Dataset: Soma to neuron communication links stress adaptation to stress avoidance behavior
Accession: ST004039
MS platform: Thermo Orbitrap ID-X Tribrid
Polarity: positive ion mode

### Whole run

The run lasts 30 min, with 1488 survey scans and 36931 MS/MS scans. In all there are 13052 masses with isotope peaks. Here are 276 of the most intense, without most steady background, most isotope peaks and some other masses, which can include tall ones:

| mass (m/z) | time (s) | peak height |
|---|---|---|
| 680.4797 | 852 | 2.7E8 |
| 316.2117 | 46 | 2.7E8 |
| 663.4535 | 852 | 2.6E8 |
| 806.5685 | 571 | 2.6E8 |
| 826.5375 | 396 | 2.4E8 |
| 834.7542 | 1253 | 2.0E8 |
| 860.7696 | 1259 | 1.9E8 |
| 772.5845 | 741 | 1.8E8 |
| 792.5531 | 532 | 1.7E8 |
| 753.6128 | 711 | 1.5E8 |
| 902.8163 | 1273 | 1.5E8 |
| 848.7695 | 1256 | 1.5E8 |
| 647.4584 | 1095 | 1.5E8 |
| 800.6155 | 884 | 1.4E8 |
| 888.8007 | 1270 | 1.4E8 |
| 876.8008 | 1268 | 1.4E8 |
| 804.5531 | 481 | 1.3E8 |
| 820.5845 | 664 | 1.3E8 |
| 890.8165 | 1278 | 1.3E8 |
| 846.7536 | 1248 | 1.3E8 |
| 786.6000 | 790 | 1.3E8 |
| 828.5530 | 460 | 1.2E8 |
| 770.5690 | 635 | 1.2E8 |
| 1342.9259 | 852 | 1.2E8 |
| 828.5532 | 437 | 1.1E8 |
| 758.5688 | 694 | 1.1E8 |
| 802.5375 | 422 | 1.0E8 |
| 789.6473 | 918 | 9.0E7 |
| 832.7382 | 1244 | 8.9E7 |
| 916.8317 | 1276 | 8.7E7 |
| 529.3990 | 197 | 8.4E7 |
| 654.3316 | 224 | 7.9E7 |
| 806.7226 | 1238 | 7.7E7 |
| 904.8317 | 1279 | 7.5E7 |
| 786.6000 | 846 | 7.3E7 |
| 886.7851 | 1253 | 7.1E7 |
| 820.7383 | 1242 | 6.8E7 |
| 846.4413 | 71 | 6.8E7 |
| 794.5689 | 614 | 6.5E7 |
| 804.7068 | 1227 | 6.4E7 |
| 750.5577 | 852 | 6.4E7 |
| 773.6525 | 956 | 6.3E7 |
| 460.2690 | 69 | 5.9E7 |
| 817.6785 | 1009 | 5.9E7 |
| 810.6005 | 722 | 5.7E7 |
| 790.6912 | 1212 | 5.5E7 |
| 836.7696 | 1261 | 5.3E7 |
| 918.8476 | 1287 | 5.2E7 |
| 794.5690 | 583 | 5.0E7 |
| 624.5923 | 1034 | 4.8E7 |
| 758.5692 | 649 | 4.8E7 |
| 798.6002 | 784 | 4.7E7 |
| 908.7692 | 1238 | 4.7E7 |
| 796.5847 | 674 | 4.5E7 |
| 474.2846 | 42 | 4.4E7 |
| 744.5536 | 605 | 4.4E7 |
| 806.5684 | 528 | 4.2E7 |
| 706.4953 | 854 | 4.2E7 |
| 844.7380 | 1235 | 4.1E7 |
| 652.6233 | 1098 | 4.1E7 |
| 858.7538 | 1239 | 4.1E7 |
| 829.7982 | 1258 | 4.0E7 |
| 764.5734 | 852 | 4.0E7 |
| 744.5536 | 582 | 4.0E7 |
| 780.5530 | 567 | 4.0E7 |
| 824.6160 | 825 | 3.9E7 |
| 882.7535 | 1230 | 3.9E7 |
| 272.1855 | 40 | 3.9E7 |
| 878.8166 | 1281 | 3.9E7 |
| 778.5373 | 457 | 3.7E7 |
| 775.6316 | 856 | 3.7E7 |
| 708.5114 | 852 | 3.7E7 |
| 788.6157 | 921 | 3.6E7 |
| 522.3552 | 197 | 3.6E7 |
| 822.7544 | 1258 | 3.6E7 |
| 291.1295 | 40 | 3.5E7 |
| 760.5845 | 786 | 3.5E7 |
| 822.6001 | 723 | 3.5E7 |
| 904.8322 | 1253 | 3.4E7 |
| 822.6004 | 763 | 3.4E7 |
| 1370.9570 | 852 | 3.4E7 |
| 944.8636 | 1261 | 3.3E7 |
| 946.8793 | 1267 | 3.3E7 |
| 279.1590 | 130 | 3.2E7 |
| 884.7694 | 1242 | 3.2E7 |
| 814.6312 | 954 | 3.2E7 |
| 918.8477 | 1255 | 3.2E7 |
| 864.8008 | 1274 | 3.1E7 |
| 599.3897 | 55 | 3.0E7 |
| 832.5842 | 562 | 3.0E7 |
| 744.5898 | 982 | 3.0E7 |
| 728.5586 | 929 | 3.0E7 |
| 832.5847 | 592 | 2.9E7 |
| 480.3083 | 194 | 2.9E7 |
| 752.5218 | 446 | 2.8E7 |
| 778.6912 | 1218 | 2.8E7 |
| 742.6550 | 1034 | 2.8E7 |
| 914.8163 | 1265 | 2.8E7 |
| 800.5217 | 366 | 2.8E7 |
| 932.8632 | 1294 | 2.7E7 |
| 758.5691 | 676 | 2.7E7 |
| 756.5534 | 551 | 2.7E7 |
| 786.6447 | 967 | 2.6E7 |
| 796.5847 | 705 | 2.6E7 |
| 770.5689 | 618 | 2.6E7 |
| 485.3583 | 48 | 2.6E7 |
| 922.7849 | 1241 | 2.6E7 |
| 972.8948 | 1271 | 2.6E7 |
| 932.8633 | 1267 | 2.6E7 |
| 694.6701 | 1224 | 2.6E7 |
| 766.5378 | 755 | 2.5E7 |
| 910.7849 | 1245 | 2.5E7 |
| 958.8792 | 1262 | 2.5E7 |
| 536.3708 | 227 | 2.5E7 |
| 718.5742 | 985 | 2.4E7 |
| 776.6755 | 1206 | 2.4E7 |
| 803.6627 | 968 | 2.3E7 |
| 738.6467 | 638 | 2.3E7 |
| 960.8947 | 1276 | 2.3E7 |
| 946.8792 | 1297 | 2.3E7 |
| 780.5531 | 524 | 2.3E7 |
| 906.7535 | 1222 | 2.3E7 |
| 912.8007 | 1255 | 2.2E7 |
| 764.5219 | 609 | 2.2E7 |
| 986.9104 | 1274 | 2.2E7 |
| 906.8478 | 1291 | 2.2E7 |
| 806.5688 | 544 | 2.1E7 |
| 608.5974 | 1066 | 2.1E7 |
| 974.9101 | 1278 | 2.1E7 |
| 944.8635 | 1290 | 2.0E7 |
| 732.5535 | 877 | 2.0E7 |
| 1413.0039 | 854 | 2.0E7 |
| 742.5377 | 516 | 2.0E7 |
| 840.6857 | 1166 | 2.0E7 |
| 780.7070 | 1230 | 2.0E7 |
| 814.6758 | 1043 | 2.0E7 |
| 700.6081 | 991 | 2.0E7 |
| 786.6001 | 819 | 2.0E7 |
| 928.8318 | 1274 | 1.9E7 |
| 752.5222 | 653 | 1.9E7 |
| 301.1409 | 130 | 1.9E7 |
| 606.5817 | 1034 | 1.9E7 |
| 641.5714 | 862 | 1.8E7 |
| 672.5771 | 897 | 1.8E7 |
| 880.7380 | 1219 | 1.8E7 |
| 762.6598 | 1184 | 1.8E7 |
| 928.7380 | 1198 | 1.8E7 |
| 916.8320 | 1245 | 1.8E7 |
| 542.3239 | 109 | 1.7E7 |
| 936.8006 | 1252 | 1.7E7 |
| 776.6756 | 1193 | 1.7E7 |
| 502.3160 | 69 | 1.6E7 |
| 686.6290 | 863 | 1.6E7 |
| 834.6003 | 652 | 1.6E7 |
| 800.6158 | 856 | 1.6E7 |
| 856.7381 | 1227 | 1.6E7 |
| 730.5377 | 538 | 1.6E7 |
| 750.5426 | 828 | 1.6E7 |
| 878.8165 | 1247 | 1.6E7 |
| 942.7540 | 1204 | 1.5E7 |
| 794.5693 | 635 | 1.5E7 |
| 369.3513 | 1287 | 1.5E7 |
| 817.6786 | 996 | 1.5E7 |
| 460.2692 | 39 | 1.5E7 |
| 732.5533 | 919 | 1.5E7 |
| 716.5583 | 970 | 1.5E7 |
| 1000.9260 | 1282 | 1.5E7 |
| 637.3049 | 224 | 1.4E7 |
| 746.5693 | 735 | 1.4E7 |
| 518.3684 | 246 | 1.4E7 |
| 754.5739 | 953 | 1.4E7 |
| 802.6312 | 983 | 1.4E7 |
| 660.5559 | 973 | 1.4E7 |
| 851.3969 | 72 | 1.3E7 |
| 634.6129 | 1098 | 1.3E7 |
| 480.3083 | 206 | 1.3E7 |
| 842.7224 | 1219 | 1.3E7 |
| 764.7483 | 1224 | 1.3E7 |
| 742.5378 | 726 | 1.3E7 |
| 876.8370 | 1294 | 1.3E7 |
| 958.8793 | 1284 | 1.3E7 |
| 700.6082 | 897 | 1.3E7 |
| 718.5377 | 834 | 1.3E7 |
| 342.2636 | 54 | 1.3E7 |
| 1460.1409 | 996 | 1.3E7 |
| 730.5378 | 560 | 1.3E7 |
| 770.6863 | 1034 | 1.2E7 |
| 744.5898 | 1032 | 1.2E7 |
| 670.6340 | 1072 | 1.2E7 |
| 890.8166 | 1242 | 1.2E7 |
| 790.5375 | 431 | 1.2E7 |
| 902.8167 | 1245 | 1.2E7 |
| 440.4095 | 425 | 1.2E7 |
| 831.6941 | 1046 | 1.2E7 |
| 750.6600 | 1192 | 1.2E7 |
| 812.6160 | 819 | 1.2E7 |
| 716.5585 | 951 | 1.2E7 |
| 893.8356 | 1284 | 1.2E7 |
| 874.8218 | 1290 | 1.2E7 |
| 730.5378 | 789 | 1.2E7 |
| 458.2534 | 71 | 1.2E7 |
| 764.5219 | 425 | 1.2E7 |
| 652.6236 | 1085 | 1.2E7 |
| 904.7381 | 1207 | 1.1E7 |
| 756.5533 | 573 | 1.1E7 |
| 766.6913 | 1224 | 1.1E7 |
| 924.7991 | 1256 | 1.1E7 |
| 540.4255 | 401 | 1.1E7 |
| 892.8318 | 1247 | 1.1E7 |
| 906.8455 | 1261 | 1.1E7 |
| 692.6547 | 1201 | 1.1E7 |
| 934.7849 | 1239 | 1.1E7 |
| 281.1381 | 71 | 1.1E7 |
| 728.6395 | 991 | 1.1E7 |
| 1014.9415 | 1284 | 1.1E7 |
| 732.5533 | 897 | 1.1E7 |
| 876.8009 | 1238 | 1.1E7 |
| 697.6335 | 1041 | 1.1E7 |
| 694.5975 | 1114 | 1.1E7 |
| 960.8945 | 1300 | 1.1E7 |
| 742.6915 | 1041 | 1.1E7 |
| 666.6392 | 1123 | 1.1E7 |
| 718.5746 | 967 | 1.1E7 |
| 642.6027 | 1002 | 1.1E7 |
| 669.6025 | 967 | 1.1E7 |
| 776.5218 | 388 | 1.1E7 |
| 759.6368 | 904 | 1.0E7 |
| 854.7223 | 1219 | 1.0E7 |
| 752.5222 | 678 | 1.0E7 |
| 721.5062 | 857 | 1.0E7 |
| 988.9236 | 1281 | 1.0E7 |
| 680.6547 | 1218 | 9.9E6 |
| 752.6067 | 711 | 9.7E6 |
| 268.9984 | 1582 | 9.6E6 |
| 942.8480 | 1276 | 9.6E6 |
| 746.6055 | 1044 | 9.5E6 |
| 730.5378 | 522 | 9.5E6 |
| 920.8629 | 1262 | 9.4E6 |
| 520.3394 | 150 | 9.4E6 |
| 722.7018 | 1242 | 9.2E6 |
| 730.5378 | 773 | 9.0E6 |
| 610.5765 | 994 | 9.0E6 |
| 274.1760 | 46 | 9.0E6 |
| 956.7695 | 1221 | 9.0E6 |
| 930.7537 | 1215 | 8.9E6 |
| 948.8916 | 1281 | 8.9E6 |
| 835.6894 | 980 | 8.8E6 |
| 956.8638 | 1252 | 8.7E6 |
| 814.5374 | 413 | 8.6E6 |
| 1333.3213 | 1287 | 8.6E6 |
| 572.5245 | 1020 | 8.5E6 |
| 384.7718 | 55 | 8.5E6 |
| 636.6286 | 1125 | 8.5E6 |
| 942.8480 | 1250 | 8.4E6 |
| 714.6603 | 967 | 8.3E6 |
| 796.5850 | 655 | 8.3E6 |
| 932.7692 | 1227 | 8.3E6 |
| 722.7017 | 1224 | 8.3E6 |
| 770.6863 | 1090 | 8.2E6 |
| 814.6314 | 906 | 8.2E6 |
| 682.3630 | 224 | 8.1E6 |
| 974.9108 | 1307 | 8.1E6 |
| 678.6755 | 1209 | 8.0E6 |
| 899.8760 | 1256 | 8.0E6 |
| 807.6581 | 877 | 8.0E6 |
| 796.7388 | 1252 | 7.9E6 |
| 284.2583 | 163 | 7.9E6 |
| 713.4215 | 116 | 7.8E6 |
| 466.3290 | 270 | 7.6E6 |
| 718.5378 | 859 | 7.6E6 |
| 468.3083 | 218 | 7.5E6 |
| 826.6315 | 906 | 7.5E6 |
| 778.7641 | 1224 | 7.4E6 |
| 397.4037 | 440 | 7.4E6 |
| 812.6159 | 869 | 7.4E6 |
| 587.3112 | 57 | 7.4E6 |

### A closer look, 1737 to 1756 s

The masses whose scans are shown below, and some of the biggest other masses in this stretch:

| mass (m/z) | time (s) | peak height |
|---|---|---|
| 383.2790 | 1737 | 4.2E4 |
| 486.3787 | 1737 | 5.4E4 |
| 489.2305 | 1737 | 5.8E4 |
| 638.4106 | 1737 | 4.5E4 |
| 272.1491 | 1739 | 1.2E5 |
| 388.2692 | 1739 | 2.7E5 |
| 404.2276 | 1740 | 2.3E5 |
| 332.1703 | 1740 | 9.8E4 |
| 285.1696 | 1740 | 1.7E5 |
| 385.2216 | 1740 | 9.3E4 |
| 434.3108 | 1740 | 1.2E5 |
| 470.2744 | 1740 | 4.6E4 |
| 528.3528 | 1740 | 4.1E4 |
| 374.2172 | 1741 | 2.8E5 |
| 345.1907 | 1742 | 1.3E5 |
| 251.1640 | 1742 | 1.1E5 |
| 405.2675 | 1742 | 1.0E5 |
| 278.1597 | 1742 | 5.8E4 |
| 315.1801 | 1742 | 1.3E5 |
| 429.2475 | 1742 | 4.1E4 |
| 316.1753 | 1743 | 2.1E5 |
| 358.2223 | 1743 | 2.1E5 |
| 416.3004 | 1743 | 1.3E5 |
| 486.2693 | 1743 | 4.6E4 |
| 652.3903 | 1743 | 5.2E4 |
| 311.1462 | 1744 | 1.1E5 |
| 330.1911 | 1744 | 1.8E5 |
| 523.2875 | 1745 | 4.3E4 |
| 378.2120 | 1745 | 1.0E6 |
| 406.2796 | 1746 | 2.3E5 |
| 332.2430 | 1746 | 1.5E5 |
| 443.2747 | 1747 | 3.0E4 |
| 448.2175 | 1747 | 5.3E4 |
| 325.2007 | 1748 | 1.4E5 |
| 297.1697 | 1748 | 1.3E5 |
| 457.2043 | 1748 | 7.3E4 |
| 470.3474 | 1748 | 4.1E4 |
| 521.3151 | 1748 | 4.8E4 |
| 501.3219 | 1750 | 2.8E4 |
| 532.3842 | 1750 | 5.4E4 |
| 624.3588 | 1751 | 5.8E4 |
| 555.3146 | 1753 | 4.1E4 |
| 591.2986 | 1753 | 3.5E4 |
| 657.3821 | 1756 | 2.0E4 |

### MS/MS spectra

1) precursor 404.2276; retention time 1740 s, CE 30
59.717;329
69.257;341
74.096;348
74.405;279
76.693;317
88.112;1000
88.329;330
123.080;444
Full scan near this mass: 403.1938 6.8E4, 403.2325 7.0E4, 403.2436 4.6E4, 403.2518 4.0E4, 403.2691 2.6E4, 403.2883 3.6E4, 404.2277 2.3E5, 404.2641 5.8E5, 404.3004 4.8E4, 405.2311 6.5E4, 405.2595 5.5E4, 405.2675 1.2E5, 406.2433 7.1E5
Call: Tentative composition C19H34NO8+. This scan alone may not settle the call. Estimated probability 0.87. The spectrum may be mixed.
Peak assignments: 123.080 C8H11O+; 88.112 C5H14N+; 74.096 C4H12N+

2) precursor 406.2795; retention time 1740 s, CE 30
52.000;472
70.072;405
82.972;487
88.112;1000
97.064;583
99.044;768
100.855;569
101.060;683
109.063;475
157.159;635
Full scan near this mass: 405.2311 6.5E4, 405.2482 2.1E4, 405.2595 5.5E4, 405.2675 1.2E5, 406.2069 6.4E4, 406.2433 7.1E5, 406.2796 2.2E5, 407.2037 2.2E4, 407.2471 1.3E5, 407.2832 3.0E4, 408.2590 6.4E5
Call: Tentative composition C20H40NO7+. This scan alone may not settle the call. Estimated probability 0.87. The spectrum may be mixed.
Peak assignments: 157.159 C10H21O+; 101.060 C5H9O2+; 99.044 C5H7O2+; 97.064 C6H9O+; 88.112 C5H14N+

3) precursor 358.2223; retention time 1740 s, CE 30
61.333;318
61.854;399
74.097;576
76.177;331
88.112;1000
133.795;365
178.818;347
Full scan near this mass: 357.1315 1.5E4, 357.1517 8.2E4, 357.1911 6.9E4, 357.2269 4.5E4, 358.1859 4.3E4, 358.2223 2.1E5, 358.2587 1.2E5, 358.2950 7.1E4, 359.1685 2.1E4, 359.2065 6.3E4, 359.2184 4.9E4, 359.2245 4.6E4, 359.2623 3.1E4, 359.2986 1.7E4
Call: Tentative composition C18H32NO6+. This scan alone may not settle the call. Much of the strong signal is not assigned to this ion. The spectrum may be mixed.

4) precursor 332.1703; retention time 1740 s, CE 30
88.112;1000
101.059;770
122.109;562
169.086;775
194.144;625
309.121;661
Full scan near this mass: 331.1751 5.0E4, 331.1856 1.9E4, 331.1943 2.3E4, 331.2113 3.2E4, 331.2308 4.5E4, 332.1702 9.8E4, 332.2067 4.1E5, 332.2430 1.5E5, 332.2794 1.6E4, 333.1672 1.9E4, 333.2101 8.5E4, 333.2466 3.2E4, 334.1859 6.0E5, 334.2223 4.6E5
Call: Tentative composition C15H26NO7+. This scan alone may not settle the call. Estimated probability 0.88. The spectrum may be mixed.
Peak assignments: 169.086 C9H13O3+ loss of C6H13NO4; 101.059 C5H9O2+; 88.112 C5H14N+

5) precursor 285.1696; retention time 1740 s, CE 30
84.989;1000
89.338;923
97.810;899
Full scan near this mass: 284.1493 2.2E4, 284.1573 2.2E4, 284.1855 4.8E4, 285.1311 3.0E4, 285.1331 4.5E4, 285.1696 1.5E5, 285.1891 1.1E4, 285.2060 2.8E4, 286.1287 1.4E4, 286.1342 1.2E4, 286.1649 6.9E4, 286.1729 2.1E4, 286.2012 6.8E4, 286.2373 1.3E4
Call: Tentative composition C15H25O5+. Another ion of the same compound would help confirm this. Much of the strong signal is not assigned to this ion.

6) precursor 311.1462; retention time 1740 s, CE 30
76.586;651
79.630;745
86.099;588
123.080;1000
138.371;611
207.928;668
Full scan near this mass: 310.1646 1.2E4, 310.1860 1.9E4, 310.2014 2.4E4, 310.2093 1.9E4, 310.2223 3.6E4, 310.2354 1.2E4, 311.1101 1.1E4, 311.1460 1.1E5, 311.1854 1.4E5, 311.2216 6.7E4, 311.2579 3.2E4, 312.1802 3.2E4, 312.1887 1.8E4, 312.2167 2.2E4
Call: Ion formula C14H24NaO6+; adduct and structure open. Another ion of the same compound would help confirm this. Much of the strong signal is not assigned to this ion. The spectrum may be mixed.

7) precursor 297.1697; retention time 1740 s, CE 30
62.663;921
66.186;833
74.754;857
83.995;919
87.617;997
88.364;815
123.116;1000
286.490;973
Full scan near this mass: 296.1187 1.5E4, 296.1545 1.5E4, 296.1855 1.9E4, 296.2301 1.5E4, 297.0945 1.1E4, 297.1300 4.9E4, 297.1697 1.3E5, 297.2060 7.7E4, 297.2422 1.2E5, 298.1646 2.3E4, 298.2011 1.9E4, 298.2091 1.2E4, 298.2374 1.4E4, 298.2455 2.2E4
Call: Tentative composition C16H25O5+. This scan alone may not settle the call. Much of the strong signal is not assigned to this ion. The spectrum may be mixed.

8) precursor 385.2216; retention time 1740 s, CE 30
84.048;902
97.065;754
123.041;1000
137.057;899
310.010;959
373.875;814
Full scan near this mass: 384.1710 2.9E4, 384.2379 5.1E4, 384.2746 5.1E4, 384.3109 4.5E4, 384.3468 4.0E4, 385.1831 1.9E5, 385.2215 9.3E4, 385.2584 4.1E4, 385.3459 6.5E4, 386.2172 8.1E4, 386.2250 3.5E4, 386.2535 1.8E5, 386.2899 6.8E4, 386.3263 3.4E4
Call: Tentative composition C20H33O7+. Another ion of the same compound would help confirm this. Much of the strong signal is not assigned to this ion. The spectrum may be mixed.

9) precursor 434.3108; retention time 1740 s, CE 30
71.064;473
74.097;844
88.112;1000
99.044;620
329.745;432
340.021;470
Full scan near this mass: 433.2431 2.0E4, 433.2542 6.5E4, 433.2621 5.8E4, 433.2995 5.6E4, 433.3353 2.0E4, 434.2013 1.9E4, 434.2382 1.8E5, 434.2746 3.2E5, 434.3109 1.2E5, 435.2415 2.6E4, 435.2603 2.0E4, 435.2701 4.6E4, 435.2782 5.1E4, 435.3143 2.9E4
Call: Tentative composition C22H44NO7+. Estimated probability 0.58. The spectrum may be mixed.
Peak assignments: 99.044 C5H7O2+; 88.112 C5H14N+; 74.097 C4H12N+

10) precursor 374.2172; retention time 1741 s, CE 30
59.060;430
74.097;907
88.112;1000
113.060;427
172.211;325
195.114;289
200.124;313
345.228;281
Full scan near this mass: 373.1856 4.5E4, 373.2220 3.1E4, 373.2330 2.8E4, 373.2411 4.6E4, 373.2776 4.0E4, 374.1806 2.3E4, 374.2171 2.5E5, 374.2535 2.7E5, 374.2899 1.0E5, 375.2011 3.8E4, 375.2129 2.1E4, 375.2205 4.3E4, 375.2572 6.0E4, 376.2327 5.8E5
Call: Tentative composition C18H32NO7+. This scan alone may not settle the call. Estimated probability 0.85. The spectrum may be mixed.
Peak assignments: 113.060 C6H9O2+; 88.112 C5H14N+; 74.097 C4H12N+

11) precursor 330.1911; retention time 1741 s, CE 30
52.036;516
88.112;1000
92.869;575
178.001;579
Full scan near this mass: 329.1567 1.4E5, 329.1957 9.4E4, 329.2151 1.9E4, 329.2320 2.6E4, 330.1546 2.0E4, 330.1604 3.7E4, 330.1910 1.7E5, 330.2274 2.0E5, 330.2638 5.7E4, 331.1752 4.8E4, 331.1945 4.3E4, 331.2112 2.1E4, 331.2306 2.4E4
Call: Tentative composition C16H28NO6+. This scan alone may not settle the call. Much of the strong signal is not assigned to this ion. The spectrum may be mixed.

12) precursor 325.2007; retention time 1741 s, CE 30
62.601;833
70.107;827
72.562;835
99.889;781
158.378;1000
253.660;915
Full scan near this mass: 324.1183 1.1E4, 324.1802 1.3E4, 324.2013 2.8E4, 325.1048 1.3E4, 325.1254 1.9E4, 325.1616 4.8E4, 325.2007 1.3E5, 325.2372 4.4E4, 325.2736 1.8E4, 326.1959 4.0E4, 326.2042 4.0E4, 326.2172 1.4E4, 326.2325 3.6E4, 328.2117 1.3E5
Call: Tentative composition C18H29O5+. This scan alone may not settle the call. Much of the strong signal is not assigned to this ion. The spectrum may be mixed.

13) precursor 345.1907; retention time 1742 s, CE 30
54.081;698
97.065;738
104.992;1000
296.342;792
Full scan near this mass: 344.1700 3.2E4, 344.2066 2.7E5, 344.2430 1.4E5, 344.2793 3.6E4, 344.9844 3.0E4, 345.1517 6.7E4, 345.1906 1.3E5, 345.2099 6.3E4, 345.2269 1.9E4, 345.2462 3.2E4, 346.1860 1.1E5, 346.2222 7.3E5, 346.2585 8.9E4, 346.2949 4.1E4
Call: Tentative composition C17H29O7+. Another ion of the same compound would help confirm this. Much of the strong signal is not assigned to this ion. The spectrum may be mixed.

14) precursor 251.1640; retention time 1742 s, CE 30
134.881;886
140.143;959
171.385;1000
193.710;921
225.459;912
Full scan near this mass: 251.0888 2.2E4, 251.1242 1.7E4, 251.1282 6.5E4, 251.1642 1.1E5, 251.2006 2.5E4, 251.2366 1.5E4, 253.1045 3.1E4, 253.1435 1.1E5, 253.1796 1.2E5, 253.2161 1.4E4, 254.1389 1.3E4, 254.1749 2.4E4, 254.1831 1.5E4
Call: Ion formula C15H23O3+; adduct and structure open. This scan alone may not settle the call. Much of the strong signal is not assigned to this ion. The spectrum may be mixed.

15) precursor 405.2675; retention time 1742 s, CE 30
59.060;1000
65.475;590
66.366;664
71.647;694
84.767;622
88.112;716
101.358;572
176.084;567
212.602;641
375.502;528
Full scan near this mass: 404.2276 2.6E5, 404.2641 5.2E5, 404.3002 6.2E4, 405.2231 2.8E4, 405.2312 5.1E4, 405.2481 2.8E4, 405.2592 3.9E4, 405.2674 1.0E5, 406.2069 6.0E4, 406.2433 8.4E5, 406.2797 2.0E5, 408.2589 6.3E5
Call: Tentative composition C20H38NO7+. What was isolated is the M+1 isotope of that ion. The spectrum may be mixed.

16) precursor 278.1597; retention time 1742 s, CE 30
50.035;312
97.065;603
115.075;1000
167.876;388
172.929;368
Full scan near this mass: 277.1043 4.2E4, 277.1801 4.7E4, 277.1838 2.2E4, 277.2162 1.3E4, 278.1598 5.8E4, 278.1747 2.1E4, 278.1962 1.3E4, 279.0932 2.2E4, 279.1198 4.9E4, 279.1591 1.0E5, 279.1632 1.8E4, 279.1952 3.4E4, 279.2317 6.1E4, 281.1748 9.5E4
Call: Tentative composition C12H24NO6+. This scan alone may not settle the call. Estimated probability 0.89.
Peak assignments: 115.075 C6H11O2+ loss of C6H13NO4; 97.065 C6H9O+ loss of C6H15NO5

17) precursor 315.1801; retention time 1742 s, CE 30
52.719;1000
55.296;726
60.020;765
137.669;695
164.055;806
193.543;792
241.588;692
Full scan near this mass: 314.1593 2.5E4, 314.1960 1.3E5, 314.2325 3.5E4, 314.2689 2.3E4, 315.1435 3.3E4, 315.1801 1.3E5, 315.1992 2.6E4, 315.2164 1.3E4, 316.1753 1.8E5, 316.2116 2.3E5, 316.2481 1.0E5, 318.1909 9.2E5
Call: Tentative composition C16H27O6+. Another ion of the same compound would help confirm this. Much of the strong signal is not assigned to this ion.

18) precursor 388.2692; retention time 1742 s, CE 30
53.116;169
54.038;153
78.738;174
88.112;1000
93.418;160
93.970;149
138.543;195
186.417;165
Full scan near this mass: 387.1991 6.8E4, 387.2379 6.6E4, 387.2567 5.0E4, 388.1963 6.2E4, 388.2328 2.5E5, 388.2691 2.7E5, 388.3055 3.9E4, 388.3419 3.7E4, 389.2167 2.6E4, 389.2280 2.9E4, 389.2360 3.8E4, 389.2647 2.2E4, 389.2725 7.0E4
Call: Tentative composition C20H38NO6+. This scan alone may not settle the call. Much of the strong signal is not assigned to this ion. The spectrum may be mixed.

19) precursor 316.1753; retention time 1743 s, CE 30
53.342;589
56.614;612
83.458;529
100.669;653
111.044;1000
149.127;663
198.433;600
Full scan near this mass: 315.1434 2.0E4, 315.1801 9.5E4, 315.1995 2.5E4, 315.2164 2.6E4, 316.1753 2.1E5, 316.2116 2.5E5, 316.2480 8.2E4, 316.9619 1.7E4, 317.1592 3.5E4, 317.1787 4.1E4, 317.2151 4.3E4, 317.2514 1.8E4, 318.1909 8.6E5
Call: Ion formula C15H26NO6+; adduct and structure open. This scan alone may not settle the call. Much of the strong signal is not assigned to this ion. The spectrum may be mixed.

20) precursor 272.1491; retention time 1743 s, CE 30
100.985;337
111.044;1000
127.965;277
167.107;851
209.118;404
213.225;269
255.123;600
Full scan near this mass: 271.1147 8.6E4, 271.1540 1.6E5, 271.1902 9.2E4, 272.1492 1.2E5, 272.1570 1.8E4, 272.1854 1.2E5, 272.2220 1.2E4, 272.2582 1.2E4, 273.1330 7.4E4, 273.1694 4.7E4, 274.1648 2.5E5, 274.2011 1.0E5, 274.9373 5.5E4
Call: Tentative composition C13H22NO5+. Estimated probability 0.83. The spectrum may be mixed.
Peak assignments: 255.123 C13H19O5+ loss of NH3; 209.118 C12H17O3+ loss of CH5NO2; 167.107 C10H15O2+ loss of C3H7NO3; 111.044 C6H7O2+ loss of C7H15NO3

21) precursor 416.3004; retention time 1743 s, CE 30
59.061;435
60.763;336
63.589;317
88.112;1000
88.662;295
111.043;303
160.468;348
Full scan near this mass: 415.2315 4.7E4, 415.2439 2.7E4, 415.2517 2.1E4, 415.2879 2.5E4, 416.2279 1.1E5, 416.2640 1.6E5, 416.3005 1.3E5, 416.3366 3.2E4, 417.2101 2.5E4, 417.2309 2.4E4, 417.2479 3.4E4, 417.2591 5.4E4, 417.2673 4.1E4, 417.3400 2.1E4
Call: Tentative composition C22H42NO6+. This scan alone may not settle the call. Much of the strong signal is not assigned to this ion. The spectrum may be mixed.

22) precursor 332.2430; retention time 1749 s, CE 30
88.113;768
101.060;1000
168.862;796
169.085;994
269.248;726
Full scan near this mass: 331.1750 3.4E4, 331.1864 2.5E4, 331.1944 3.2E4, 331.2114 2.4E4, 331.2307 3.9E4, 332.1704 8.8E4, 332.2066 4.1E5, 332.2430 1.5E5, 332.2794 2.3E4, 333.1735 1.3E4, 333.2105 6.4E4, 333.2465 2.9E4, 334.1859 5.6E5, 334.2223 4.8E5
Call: Tentative composition C17H34NO5+. Estimated probability 0.87. The spectrum may be mixed.
Peak assignments: 169.085 C9H13O3+; 101.060 C5H9O2+; 88.113 C5H14N+

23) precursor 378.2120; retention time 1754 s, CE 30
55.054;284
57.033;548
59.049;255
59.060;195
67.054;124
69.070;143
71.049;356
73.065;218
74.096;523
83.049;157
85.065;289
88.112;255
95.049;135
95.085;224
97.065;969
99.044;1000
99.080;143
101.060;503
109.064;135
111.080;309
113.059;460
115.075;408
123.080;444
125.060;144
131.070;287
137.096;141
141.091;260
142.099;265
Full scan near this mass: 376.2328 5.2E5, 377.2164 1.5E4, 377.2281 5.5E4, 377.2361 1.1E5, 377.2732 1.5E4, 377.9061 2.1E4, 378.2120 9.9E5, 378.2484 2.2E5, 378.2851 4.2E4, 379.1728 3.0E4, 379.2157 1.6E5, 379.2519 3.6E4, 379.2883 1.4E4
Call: Ion formula C17H32NO8+; adduct and structure open. Estimated probability 0.91.
Peak assignments: 141.091 C8H13O2+; 137.096 C9H13O+; 131.070 C6H11O3+; 125.060 C7H9O2+; 123.080 C8H11O+; 115.075 C6H11O2+; 113.059 C6H9O2+; 111.080 C7H11O+; 109.064 C7H9O+; 101.060 C5H9O2+; 99.080 C6H11O+; 99.044 C5H7O2+; 97.065 C6H9O+; 95.085 C7H11+; 95.049 C6H7O+; 85.065 C5H9O+; 83.049 C5H7O+; 73.065 C4H9O+; 71.049 C4H7O+; 69.070 C5H9+; 67.054 C5H7+; 59.049 C3H7O+; 57.033 C3H5O+; 55.054 C4H7+

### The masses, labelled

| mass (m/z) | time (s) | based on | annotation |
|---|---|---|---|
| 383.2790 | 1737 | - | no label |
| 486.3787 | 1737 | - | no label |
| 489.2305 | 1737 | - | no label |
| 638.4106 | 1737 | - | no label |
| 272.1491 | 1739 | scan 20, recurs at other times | tentatively C13H22NO5+ (the spectrum may be mixed) (perhaps background, or a peak's tail) |
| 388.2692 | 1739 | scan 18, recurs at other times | tentatively C20H38NO6+ (the spectrum may be mixed) (perhaps background, or a peak's tail) |
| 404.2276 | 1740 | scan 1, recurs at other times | tentatively C19H34NO8+ (the spectrum may be mixed) (perhaps background, or a peak's tail) |
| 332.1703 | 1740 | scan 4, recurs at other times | tentatively C15H26NO7+ (the spectrum may be mixed) (perhaps background, or a peak's tail) |
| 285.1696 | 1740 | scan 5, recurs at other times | tentatively C15H25O5+ (the spectrum may be mixed) (perhaps background, or a peak's tail) |
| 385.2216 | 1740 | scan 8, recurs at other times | tentatively C20H33O7+ (the spectrum may be mixed) (perhaps background, or a peak's tail) |
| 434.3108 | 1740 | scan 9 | tentatively C22H44NO7+ (the spectrum may be mixed) |
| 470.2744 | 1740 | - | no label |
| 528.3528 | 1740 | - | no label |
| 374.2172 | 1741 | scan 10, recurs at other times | tentatively C18H32NO7+ (the spectrum may be mixed) (perhaps background, or a peak's tail) |
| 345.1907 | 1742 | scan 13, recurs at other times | tentatively C17H29O7+ (the spectrum may be mixed) (perhaps background, or a peak's tail) |
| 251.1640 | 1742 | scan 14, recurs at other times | probably C15H23O3+ (the spectrum may be mixed) (perhaps background, or a peak's tail) |
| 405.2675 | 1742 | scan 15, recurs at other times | perhaps an isotope peak of C20H38NO7+ (perhaps background, or a peak's tail) |
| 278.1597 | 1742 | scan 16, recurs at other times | tentatively C12H24NO6+ (perhaps background, or a peak's tail) |
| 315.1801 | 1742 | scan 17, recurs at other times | tentatively C16H27O6+ (the spectrum may be mixed) (perhaps background, or a peak's tail) |
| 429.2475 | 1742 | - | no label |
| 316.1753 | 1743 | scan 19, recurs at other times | probably C15H26NO6+ (the spectrum may be mixed) (perhaps background, or a peak's tail) |
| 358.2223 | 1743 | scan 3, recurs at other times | tentatively C18H32NO6+ (the spectrum may be mixed) (perhaps background, or a peak's tail) |
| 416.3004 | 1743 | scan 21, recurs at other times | tentatively C22H42NO6+ (the spectrum may be mixed) (perhaps background, or a peak's tail) |
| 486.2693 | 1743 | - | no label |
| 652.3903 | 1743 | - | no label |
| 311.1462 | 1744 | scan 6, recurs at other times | probably C14H24NaO6+ (the spectrum may be mixed) (perhaps background, or a peak's tail) |
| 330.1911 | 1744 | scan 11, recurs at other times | tentatively C16H28NO6+ (the spectrum may be mixed) (perhaps background, or a peak's tail) |
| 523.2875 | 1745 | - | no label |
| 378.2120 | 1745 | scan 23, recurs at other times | C17H32NO8+ (perhaps background, or a peak's tail) |
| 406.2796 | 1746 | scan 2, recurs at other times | tentatively C20H40NO7+ (the spectrum may be mixed) (perhaps background, or a peak's tail) |
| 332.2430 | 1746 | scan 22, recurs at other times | tentatively C17H34NO5+ (the spectrum may be mixed) (perhaps background, or a peak's tail) |
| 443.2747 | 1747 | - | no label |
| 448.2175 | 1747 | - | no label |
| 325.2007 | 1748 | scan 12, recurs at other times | tentatively C18H29O5+ (the spectrum may be mixed) (perhaps background, or a peak's tail) |
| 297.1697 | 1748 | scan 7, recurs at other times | tentatively C16H25O5+ (the spectrum may be mixed) (perhaps background, or a peak's tail) |
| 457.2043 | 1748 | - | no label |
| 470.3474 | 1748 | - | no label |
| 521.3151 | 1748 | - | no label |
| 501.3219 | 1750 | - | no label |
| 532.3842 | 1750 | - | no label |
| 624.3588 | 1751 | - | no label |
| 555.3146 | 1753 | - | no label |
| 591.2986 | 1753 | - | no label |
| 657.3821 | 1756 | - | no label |